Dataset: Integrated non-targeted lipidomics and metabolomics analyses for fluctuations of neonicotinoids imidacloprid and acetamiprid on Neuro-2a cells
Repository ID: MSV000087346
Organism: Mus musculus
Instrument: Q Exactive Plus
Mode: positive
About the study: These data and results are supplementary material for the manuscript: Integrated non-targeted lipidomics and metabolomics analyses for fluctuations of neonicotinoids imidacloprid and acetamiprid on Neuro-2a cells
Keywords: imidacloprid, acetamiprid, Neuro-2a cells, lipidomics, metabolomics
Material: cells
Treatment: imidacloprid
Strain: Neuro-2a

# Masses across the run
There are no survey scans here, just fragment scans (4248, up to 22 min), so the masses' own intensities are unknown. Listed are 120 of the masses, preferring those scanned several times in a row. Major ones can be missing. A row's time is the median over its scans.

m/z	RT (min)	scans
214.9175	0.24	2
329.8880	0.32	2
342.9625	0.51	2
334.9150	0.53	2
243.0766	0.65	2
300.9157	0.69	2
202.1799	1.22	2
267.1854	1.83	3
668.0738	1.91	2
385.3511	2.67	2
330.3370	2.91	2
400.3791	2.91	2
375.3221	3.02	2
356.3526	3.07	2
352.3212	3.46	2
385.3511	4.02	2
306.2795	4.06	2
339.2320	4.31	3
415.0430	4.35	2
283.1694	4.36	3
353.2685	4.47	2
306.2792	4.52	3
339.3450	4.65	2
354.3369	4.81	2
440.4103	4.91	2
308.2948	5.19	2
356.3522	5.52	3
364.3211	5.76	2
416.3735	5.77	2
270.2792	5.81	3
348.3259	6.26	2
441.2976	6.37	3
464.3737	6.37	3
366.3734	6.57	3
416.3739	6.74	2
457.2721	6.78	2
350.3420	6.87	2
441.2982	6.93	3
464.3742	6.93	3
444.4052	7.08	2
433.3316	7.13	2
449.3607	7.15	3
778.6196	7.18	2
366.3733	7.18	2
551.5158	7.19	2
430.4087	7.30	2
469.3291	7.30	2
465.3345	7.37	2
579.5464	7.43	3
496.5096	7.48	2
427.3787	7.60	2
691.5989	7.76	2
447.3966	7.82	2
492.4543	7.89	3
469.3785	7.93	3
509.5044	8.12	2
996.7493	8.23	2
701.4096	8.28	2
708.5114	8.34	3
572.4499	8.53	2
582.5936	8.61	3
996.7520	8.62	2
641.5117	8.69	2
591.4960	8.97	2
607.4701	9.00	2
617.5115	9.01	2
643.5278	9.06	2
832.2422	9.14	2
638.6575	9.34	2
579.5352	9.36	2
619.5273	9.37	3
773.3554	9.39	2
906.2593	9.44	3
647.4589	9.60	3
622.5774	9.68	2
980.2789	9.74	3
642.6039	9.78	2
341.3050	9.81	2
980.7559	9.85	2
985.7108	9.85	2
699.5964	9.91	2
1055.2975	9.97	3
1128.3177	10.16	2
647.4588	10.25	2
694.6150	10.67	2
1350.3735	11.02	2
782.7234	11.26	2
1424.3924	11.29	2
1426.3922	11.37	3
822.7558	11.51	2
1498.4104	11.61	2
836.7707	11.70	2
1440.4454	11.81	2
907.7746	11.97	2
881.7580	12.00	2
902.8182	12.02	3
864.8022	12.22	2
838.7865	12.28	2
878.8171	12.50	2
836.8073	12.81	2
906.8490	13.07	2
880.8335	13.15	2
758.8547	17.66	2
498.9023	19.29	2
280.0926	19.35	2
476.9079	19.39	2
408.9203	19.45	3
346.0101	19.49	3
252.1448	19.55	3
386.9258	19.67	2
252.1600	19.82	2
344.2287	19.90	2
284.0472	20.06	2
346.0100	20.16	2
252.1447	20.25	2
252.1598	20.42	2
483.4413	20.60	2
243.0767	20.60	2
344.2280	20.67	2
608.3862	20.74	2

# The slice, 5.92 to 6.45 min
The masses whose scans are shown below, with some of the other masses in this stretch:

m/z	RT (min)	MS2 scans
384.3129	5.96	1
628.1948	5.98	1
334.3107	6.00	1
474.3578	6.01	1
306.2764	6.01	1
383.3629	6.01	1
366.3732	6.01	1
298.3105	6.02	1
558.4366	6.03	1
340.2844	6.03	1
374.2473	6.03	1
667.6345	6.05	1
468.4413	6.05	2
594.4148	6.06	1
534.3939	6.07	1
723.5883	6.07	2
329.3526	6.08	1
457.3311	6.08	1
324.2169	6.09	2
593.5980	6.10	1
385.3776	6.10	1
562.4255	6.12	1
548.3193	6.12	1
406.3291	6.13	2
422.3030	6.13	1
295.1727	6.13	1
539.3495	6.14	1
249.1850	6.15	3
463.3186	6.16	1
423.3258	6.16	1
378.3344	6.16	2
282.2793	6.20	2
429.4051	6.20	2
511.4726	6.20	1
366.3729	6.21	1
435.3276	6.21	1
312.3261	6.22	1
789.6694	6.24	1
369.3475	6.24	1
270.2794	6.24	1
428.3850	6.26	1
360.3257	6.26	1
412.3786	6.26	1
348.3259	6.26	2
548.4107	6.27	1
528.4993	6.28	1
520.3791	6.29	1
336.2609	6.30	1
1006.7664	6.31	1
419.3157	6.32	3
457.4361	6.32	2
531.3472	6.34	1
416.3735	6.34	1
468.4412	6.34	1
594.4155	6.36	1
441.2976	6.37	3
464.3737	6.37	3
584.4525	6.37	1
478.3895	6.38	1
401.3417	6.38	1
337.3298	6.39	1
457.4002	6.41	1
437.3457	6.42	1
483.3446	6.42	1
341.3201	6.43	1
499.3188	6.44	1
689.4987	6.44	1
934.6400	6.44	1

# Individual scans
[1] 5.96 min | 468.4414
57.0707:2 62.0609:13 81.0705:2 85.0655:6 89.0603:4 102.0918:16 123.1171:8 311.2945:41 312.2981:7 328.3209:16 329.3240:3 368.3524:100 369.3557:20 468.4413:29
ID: [M+H]+ of C29H57NO3; a weak lead is CCCCCCCCCCCCCCCCCC(=O)OCCN1C(C)(C)CC(O)CC1(C)C or something close to it. Class: Fatty Acyls.
Peak formulas, by exact mass: 468.4413: precursor; 368.3524: C23H46NO2+; 328.3209: C20H42NO2+; 311.2945: C20H39O2+; 102.0918: C5H12NO+; 85.0655: C5H9O+; 62.0609: C2H8NO+

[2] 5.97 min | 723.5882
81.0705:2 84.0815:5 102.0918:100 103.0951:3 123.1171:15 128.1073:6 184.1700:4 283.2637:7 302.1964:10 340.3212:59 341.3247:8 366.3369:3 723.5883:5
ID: Best ion formula, uncertain: C42H79N2O7+.
Peak formulas, by exact mass: 723.5883: precursor; 340.3212: C21H42NO2+; 302.1964: C15H28NO5+; 283.2637: C18H35O2+; 184.1700: C11H22NO+; 128.1073: C7H14NO+; 102.0918: C5H12NO+; 84.0815: C5H10N+

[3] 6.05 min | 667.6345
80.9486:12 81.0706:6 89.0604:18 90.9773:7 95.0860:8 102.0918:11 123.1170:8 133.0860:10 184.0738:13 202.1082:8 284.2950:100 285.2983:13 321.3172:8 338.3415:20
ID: Ranked ion formulas (unconfirmed): C41H83N2O4+ 0.53. Under C41H83N2O4+: assigned product ions: 338.3415 C22H44NO+, 321.3172 C22H41O+, 284.2950 C18H38NO+, 202.1082 C9H16NO4+, 102.0918 C5H12NO+, 95.0860 C7H11+, 81.0706 C6H9+. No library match.

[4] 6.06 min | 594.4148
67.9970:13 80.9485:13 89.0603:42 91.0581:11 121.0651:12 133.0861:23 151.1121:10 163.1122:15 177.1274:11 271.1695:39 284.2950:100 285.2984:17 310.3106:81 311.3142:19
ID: Low-mass fragments fit 89.0603 C4H9O2+. Possible markers: 89.0603 (polyethylene glycol unit). No confident formula. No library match.

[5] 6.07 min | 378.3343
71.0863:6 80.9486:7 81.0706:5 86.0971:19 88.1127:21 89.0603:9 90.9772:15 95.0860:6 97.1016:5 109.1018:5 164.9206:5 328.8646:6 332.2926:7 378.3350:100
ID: Losses from the precursor: C2H6O to 332.2926. Low-mass fragments fit 109.1018 C8H13+, 97.1016 C7H13+, 95.0860 C7H11+, 89.0603 C4H9O2+, 88.1127 C5H14N+, 86.0971 C5H12N+, 81.0706 C6H9+, 71.0863 C5H11+. Possible markers: 89.0603 (polyethylene glycol unit), 86.0971 (leucine or isoleucine immonium). No confident formula. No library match.

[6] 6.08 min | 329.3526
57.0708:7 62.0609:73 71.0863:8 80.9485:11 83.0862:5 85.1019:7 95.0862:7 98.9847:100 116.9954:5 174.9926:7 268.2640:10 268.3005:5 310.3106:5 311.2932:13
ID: Best ion formula, uncertain: C20H45N2O+. This ion alone may not settle the call. Some main peaks are unassigned, so the spectrum may be mixed.

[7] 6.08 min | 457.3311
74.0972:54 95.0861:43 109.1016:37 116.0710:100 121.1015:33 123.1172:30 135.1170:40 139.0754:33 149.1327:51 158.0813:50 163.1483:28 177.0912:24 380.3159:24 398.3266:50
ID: Low-mass fragments fit 163.1483 C12H19+, 149.1327 C11H17+, 135.1170 C10H15+, 121.1015 C9H13+, 116.0710 C5H10NO2+, 109.1016 C8H13+, 95.0861 C7H11+, 74.0972 C4H12N+. No confident formula. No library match.

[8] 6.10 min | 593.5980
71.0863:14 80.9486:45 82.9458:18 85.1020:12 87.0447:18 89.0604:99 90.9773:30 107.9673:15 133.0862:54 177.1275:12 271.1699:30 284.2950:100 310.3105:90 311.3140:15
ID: Likely formula C38H76N2O2 ([M+H]+, ion C38H77N2O2+).
Candidates for C38H76N2O2 [M+H]+, with the chance of each: N-[1-(octadecanoylamino)ethyl]octadecanamide, CCCCCCCCCCCCCCCCCC(=O)NC(C)NC(=O)CCCCCCCCCCCCCCCCC 0.41; CCCCCCCCCCCCCCCCCC(=O)NCCNC(=O)CCCCCCCCCCCCCCCCC 0.09; none of these 0.50
Peak formulas, by exact mass: 310.3105: C20H40NO+; 284.2950: C18H38NO+; 177.1275: C12H17O+; 87.0447: C4H7O2+; 85.1020: C6H13+; 71.0863: C5H11+

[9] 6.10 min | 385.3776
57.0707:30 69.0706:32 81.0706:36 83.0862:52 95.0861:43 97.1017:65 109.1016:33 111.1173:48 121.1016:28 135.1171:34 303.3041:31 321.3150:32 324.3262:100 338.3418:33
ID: Low-mass fragments fit 135.1171 C10H15+, 121.1016 C9H13+, 111.1173 C8H15+, 109.1016 C8H13+, 97.1017 C7H13+, 95.0861 C7H11+, 83.0862 C6H11+, 81.0706 C6H9+, 69.0706 C5H9+, 57.0707 C4H9+. Ranked ion formulas (unconfirmed): C23H49N2O2+ 0.20. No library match.

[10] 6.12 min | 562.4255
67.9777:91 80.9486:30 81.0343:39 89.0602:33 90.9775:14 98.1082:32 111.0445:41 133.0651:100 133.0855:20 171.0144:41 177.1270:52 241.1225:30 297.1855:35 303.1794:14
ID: Low-mass fragments fit 111.0445 C6H7O2+, 89.0602 C4H9O2+, 81.0343 C5H5O+. Possible markers: 89.0602 (polyethylene glycol unit). No confident formula. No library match.

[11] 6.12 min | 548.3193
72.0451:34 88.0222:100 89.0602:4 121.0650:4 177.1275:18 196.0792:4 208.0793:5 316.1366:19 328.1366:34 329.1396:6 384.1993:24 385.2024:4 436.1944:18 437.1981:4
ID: Best ion formula, uncertain: C34H46NO3S+.
Peak formulas, by exact mass: 436.1944: C26H30NO3S+; 384.1993: C23H30NO2S+; 328.1366: C19H22NO2S+; 316.1366: C18H22NO2S+; 208.0793: C11H14NOS+; 196.0792: C10H14NOS+; 177.1275: C12H17O+; 121.0650: C8H9O+; 88.0222: C3H6NS+; 72.0451: C3H6NO+

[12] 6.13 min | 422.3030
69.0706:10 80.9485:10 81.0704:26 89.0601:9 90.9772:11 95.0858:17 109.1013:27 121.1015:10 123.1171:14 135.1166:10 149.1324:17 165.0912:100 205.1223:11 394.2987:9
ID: Low-mass fragments fit 149.1324 C11H17+, 135.1166 C10H15+, 121.1015 C9H13+, 109.1013 C8H13+, 95.0858 C7H11+, 89.0601 C4H9O2+, 81.0704 C6H9+, 69.0706 C5H9+. Ranked ion formulas (unconfirmed): C21H45NO5P+ 0.22. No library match.

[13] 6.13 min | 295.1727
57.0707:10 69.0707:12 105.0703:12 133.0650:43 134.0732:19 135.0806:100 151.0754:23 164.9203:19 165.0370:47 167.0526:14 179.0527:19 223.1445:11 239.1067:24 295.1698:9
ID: Best ion formula, uncertain: C17H27O2S+. A better scan would help confirm this.
Peak formulas, by exact mass: 179.0527: C10H11OS+; 167.0526: C9H11OS+; 165.0370: C9H9OS+; 151.0754: C9H11O2+; 135.0806: C9H11O+; 134.0732: C9H10O+•; 133.0650: C9H9O+; 105.0703: C8H9+; 69.0707: C5H9+; 57.0707: C4H9+

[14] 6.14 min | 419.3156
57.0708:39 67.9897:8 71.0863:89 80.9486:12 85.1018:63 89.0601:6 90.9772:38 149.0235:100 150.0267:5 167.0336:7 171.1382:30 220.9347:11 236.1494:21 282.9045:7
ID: Ranked ion formulas (unconfirmed): C26H43O4+ 0.85. The first would be C26H42O4 as [M+H]+. Under C26H43O4+: fragment formulas: 171.1382 C10H19O2+, 167.0336 C8H7O4+, 149.0235 C8H5O3+, 85.1018 C6H13+, 71.0863 C5H11+, 57.0708 C4H9+. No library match.

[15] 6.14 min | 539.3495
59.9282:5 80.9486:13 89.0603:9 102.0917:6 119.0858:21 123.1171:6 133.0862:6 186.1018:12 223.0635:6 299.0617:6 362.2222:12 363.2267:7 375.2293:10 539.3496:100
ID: Best ion formula, uncertain: C35H48NaO3+.
Peak formulas, by exact mass: 539.3496: precursor; 375.2293: C24H32NaO2+; 362.2222: C23H31NaO2+•; 186.1018: C11H15NaO+•; 119.0858: C9H11+

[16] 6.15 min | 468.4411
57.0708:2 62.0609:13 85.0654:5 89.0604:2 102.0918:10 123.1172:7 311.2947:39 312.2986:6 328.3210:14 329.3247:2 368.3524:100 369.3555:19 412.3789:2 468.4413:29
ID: Likely CCCCCCCCCCCCCCCCCC(=O)OCCN1C(C)(C)CC(O)CC1(C)C or a close isomer (C29H57NO3, [M+H]+).
Peak formulas, by exact mass: 468.4413: precursor; 368.3524: C23H46NO2+; 328.3210: C20H42NO2+; 311.2947: C20H39O2+; 102.0918: C5H12NO+; 85.0654: C5H9O+; 62.0609: C2H8NO+

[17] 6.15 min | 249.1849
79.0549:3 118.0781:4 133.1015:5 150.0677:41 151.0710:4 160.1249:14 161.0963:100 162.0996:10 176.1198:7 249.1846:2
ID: Likely formula C16H24O2 ([M+H]+, ion C16H25O2+).
Peak formulas, by exact mass: 249.1846: precursor; 161.0963: C11H13O+ (loss of C5H12O); 160.1249: C12H16+•; 150.0677: C9H10O2+•; 133.1015: C10H13+

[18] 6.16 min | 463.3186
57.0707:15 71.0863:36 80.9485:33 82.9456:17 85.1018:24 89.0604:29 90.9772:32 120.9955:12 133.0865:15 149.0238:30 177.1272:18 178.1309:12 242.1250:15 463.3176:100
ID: Low-mass fragments fit 133.0865 C6H13O3+, 89.0604 C4H9O2+, 85.1018 C6H13+, 71.0863 C5H11+, 57.0707 C4H9+. Possible markers: 133.0865 (polyethylene glycol unit), 89.0604 (polyethylene glycol unit). No confident formula. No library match.

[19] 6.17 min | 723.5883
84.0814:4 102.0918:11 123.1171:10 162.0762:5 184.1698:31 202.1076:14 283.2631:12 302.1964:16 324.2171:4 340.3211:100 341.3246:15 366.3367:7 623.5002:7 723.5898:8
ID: Best ion formula, uncertain: C42H79N2O7+.
Peak formulas, by exact mass: 723.5898: precursor; 623.5002: C36H67N2O6+; 366.3367: C23H44NO2+; 340.3211: C21H42NO2+; 324.2171: C18H30NO4+; 302.1964: C15H28NO5+; 283.2631: C18H35O2+; 202.1076: C9H16NO4+; 184.1698: C11H22NO+; 162.0762: C6H12NO4+; 102.0918: C5H12NO+; 84.0814: C5H10N+

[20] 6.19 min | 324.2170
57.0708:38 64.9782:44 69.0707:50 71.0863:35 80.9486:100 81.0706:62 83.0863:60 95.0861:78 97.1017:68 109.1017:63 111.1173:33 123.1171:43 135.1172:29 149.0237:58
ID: Best ion formula, uncertain: C18H30NO4+.
Peak formulas, by exact mass: 149.0237: C8H5O3+; 135.1172: C10H15+; 111.1173: C8H15+; 109.1017: C8H13+; 97.1017: C7H13+; 95.0861: C7H11+; 83.0863: C6H11+; 81.0706: C6H9+; 71.0863: C5H11+; 69.0707: C5H9+; 57.0708: C4H9+

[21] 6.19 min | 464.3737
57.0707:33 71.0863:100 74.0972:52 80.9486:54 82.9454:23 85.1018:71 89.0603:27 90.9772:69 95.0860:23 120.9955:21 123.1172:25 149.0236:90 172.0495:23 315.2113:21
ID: Best ion formula, uncertain: C28H50NO4+.
Peak formulas, by exact mass: 149.0236: C8H5O3+; 95.0860: C7H11+; 85.1018: C6H13+; 71.0863: C5H11+; 57.0707: C4H9+

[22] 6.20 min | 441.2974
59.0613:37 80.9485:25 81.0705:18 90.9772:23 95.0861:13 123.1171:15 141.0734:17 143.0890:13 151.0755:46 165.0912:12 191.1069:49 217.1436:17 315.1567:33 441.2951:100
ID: Low-mass fragments fit 95.0861 C7H11+, 81.0705 C6H9+, 59.0613 C2H7N2+. No confident formula. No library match.

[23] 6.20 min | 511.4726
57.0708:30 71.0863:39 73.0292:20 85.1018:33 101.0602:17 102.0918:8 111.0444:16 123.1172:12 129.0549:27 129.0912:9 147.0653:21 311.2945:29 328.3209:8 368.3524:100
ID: Composition C32H63O4+; not identified further. Class: Fatty Acyls. A better scan would help confirm this.
Peak formulas, by exact mass: 311.2945: C20H39O2+; 147.0653: C6H11O4+; 129.0912: C7H13O2+; 129.0549: C6H9O3+; 111.0444: C6H7O2+; 101.0602: C5H9O2+; 85.1018: C6H13+; 73.0292: C3H5O2+; 71.0863: C5H11+; 57.0708: C4H9+

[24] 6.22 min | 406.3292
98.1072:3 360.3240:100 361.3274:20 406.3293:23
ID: Best ion formula, uncertain: C23H45NNaO3+.
Candidates for C23H45NO3 [M+Na]+, with the chance of each: Serinolamide A, CCCCCCCCCCCCCC=CCCC(=O)N(C)C(CO)COC 0.26; 11-(dodecanoylamino)undecanoic acid, CCCCCCCCCCCC(=O)NCCCCCCCCCCC(=O)O 0.03; none of these 0.71
Peak formulas, by exact mass: 406.3293: precursor; 360.3240: C22H43NNaO+ (loss of CH2O2)

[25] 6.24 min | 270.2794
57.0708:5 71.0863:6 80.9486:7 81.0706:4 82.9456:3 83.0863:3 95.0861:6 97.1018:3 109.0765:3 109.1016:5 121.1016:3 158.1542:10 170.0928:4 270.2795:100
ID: Best ion formula, uncertain: C17H36NO+.
Peak formulas, by exact mass: 270.2795: precursor; 158.1542: C9H20NO+; 121.1016: C9H13+; 109.1016: C8H13+; 97.1018: C7H13+; 95.0861: C7H11+; 83.0863: C6H11+; 81.0706: C6H9+; 71.0863: C5H11+; 57.0708: C4H9+

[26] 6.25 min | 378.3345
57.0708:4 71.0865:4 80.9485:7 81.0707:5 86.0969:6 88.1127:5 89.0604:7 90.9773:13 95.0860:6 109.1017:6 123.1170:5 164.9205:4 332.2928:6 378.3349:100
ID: Losses from the precursor: C2H6O to 332.2928. Low-mass fragments fit 109.1017 C8H13+, 95.0860 C7H11+, 89.0604 C4H9O2+, 88.1127 C5H14N+, 86.0969 C5H12N+, 81.0707 C6H9+, 71.0865 C5H11+, 57.0708 C4H9+. Possible markers: 89.0604 (polyethylene glycol unit), 86.0969 (leucine or isoleucine immonium). No confident formula. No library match.

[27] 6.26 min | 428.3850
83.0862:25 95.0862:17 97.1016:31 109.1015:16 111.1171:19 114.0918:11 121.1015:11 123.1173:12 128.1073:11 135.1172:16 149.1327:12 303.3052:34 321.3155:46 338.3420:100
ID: Ranked ion formulas (unconfirmed): C24H50N3O3+ 0.51. The first would be C24H49N3O3 as [M+H]+. Under C24H50N3O3+: peaks explained: 338.3420 C22H44NO+, 321.3155 C22H41O+, 303.3052 C22H39+, 149.1327 C11H17+, 135.1172 C10H15+, 128.1073 C7H14NO+, 121.1015 C9H13+, 114.0918 C6H12NO+, 111.1171 C8H15+, 109.1015 C8H13+, 97.1016 C7H13+, 95.0862 C7H11+, 83.0862 C6H11+. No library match.

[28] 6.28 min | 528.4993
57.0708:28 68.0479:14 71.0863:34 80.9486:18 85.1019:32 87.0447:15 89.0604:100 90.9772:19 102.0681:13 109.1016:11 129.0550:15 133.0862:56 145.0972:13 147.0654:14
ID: Low-mass fragments fit 145.0972 C6H13N2O2+, 109.1016 C8H13+, 89.0604 C4H9O2+, 87.0447 C4H7O2+, 85.1019 C6H13+, 71.0863 C5H11+, 57.0708 C4H9+. Possible markers: 89.0604 (polyethylene glycol unit). No confident formula. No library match.

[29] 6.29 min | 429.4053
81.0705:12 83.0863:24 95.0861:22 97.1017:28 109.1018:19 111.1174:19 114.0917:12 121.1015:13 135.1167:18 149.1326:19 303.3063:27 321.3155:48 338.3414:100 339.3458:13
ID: Best ion formula, uncertain: C25H53N2O3+. A better scan would help confirm this.
Peak formulas, by exact mass: 338.3414: C22H44NO+ (loss of C3H9NO2); 321.3155: C22H41O+; 303.3063: C22H39+; 149.1326: C11H17+; 135.1167: C10H15+; 121.1015: C9H13+; 114.0917: C6H12NO+; 111.1174: C8H15+; 109.1018: C8H13+; 97.1017: C7H13+; 95.0861: C7H11+; 83.0863: C6H11+; 81.0705: C6H9+

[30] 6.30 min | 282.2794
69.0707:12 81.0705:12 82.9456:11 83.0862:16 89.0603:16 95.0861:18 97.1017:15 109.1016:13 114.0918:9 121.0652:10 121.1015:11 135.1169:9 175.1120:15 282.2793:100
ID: Composition C18H36NO+; not identified further.
Peak formulas, by exact mass: 282.2793: precursor; 135.1169: C10H15+; 121.1015: C9H13+; 114.0918: C6H12NO+; 109.1016: C8H13+; 97.1017: C7H13+; 95.0861: C7H11+; 83.0862: C6H11+; 81.0705: C6H9+; 69.0707: C5H9+

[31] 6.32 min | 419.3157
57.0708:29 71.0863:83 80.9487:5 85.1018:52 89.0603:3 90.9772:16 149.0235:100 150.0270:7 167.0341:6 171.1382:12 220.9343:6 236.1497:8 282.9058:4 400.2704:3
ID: Ranked ion formulas (unconfirmed): C26H43O4+ 0.88. The first would be C26H42O4 as [M+H]+. Under C26H43O4+: peaks explained: 171.1382 C10H19O2+, 167.0341 C8H7O4+, 149.0235 C8H5O3+, 85.1018 C6H13+, 71.0863 C5H11+, 57.0708 C4H9+. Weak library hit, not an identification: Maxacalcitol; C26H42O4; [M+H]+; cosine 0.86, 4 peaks.

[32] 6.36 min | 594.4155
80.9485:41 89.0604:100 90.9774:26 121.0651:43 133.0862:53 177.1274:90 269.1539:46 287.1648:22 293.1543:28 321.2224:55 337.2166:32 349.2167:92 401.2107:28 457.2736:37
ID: Low-mass fragments fit 121.0651 C8H9O+, 89.0604 C4H9O2+. Possible markers: 89.0604 (polyethylene glycol unit). No confident formula. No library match.

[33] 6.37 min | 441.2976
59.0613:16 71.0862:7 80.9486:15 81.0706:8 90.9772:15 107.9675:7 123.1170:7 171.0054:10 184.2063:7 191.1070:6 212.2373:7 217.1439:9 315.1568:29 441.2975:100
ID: Likely formula C26H42O4 ([M+Na]+, ion C26H42NaO4+). Class: Benzene and substituted derivatives.
Candidates for C26H42O4 [M+Na]+, with the chance of each: Diisononyl phthalate, CC(C)CCCCCCOC(=O)c1ccccc1C(=O)OCCCCCCC(C)C 0.38; Bis(3,5,5-trimethylhexyl) phthalate, CC(CCOC(=O)c1ccccc1C(=O)OCCC(C)CC(C)(C)C)CC(C)(C)C 0.07; bis(2-ethylheptyl) benzene-1,2-dicarboxylate, CCCCCC(CC)COC(=O)c1ccccc1C(=O)OCC(CC)CCCCC 0.04; none of these 0.51
Peak formulas, by exact mass: 441.2975: precursor; 315.1568: C17H24NaO4+; 217.1439: C11H21O4+; 191.1070: C12H15O2+; 81.0706: C6H9+; 71.0862: C5H11+

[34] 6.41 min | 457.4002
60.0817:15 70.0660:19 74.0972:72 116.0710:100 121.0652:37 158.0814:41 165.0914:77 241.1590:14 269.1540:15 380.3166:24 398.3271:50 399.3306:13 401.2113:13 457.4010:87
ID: Best ion formula, uncertain: C26H53N2O4+. This ion alone may not settle the call.
Peak formulas, by exact mass: 457.4010: precursor; 398.3271: C23H44NO4+ (loss of C3H9N); 380.3166: C23H42NO3+; 241.1590: C17H21O+; 165.0914: C10H13O2+; 158.0814: C7H12NO3+; 121.0652: C8H9O+; 116.0710: C5H10NO2+; 74.0972: C4H12N+; 70.0660: C4H8N+; 60.0817: C3H10N+

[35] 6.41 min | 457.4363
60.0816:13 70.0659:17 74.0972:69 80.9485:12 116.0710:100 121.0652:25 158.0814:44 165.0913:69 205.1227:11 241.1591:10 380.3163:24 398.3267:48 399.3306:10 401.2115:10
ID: Low-mass fragments fit 121.0652 C8H9O+, 116.0710 C5H10NO2+, 74.0972 C4H12N+, 70.0659 C4H8N+, 60.0816 C3H10N+. Possible markers: 70.0659 (proline immonium). Ranked ion formulas (unconfirmed): C27H57N2O3+ 0.45. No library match.

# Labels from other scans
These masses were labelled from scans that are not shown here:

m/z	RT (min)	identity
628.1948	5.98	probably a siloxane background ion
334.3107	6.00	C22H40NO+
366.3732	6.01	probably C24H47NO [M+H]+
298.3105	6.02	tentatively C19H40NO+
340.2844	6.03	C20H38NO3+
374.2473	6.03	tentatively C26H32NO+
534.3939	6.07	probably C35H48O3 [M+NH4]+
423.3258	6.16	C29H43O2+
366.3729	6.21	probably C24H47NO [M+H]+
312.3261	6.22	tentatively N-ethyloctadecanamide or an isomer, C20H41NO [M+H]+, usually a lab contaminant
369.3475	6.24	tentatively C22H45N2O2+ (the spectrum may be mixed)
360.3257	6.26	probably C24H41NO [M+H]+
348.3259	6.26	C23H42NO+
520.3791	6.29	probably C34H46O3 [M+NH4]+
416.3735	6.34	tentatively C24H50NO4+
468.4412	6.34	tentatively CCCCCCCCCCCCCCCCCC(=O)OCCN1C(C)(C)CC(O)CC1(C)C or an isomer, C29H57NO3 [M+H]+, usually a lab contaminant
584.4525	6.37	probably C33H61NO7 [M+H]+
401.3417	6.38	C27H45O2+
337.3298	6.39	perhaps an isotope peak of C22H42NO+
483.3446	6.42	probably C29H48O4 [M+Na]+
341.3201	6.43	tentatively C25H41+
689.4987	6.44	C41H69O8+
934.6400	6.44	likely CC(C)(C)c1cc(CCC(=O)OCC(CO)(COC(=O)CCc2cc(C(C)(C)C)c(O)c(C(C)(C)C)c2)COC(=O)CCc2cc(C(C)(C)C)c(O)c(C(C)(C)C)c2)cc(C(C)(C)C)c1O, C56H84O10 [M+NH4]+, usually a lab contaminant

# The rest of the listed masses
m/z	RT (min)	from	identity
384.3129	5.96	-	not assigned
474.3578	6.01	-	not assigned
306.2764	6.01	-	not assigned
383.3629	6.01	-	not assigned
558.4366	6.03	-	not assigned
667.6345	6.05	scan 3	not assigned
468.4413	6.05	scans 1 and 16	likely CCCCCCCCCCCCCCCCCC(=O)OCCN1C(C)(C)CC(O)CC1(C)C or an isomer, C29H57NO3 [M+H]+, usually a lab contaminant
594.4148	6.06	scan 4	not assigned
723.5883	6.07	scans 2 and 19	tentatively C42H79N2O7+
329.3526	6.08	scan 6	tentatively C20H45N2O+ (the spectrum may be mixed)
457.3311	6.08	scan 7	not assigned
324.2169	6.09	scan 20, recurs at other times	tentatively C18H30NO4+ (perhaps background, or a peak's tail)
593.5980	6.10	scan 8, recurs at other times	probably C38H76N2O2 [M+H]+ (perhaps background, or a peak's tail)
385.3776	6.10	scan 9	not assigned
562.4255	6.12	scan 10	not assigned
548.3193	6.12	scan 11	tentatively C34H46NO3S+
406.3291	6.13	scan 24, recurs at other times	tentatively C23H45NNaO3+ (perhaps background, or a peak's tail)
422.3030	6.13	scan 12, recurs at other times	not assigned (perhaps background, or a peak's tail)
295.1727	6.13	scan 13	tentatively C17H27O2S+
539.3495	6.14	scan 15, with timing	probably [M+Na]+ of the molecule that gives 534.3939 (C35H48O3)
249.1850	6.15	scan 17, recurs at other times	probably C16H24O2 [M+H]+ (perhaps background, or a peak's tail)
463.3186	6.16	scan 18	not assigned
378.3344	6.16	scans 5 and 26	not assigned
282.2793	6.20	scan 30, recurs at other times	C18H36NO+ (perhaps background, or a peak's tail)
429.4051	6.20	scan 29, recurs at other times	tentatively C25H53N2O3+ (perhaps background, or a peak's tail)
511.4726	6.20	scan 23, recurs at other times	probably C32H63O4+ (perhaps background, or a peak's tail)
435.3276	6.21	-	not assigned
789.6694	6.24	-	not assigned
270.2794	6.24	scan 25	tentatively C17H36NO+
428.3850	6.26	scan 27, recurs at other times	not assigned (perhaps background, or a peak's tail)
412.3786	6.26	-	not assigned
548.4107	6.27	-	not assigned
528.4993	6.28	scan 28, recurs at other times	not assigned (perhaps background, or a peak's tail)
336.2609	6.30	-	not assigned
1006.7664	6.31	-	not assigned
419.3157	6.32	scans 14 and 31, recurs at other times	not assigned (perhaps background, or a peak's tail)
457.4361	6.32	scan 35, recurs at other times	not assigned (perhaps background, or a peak's tail)
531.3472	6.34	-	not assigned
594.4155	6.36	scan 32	not assigned
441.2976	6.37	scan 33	probably C26H42O4 [M+Na]+
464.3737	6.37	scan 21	tentatively C28H50NO4+
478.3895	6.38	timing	probably [M+NH4]+ of the molecule that gives 483.3446 (C29H48O4)
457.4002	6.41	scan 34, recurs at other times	tentatively C26H53N2O4+ (perhaps background, or a peak's tail)
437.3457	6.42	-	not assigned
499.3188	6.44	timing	probably [M+K]+ of the molecule that gives 483.3446 (C29H48O4)

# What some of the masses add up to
- At 6.07 min, 2 masses probably come from one molecule, C35H48O3: 534.3939 [M+NH4]+ and 539.3495 [M+Na]+.
- At 6.42 min, 3 masses probably come from one molecule, C29H48O4: 483.3446 [M+Na]+, 478.3895 [M+NH4]+ and 499.3188 [M+K]+.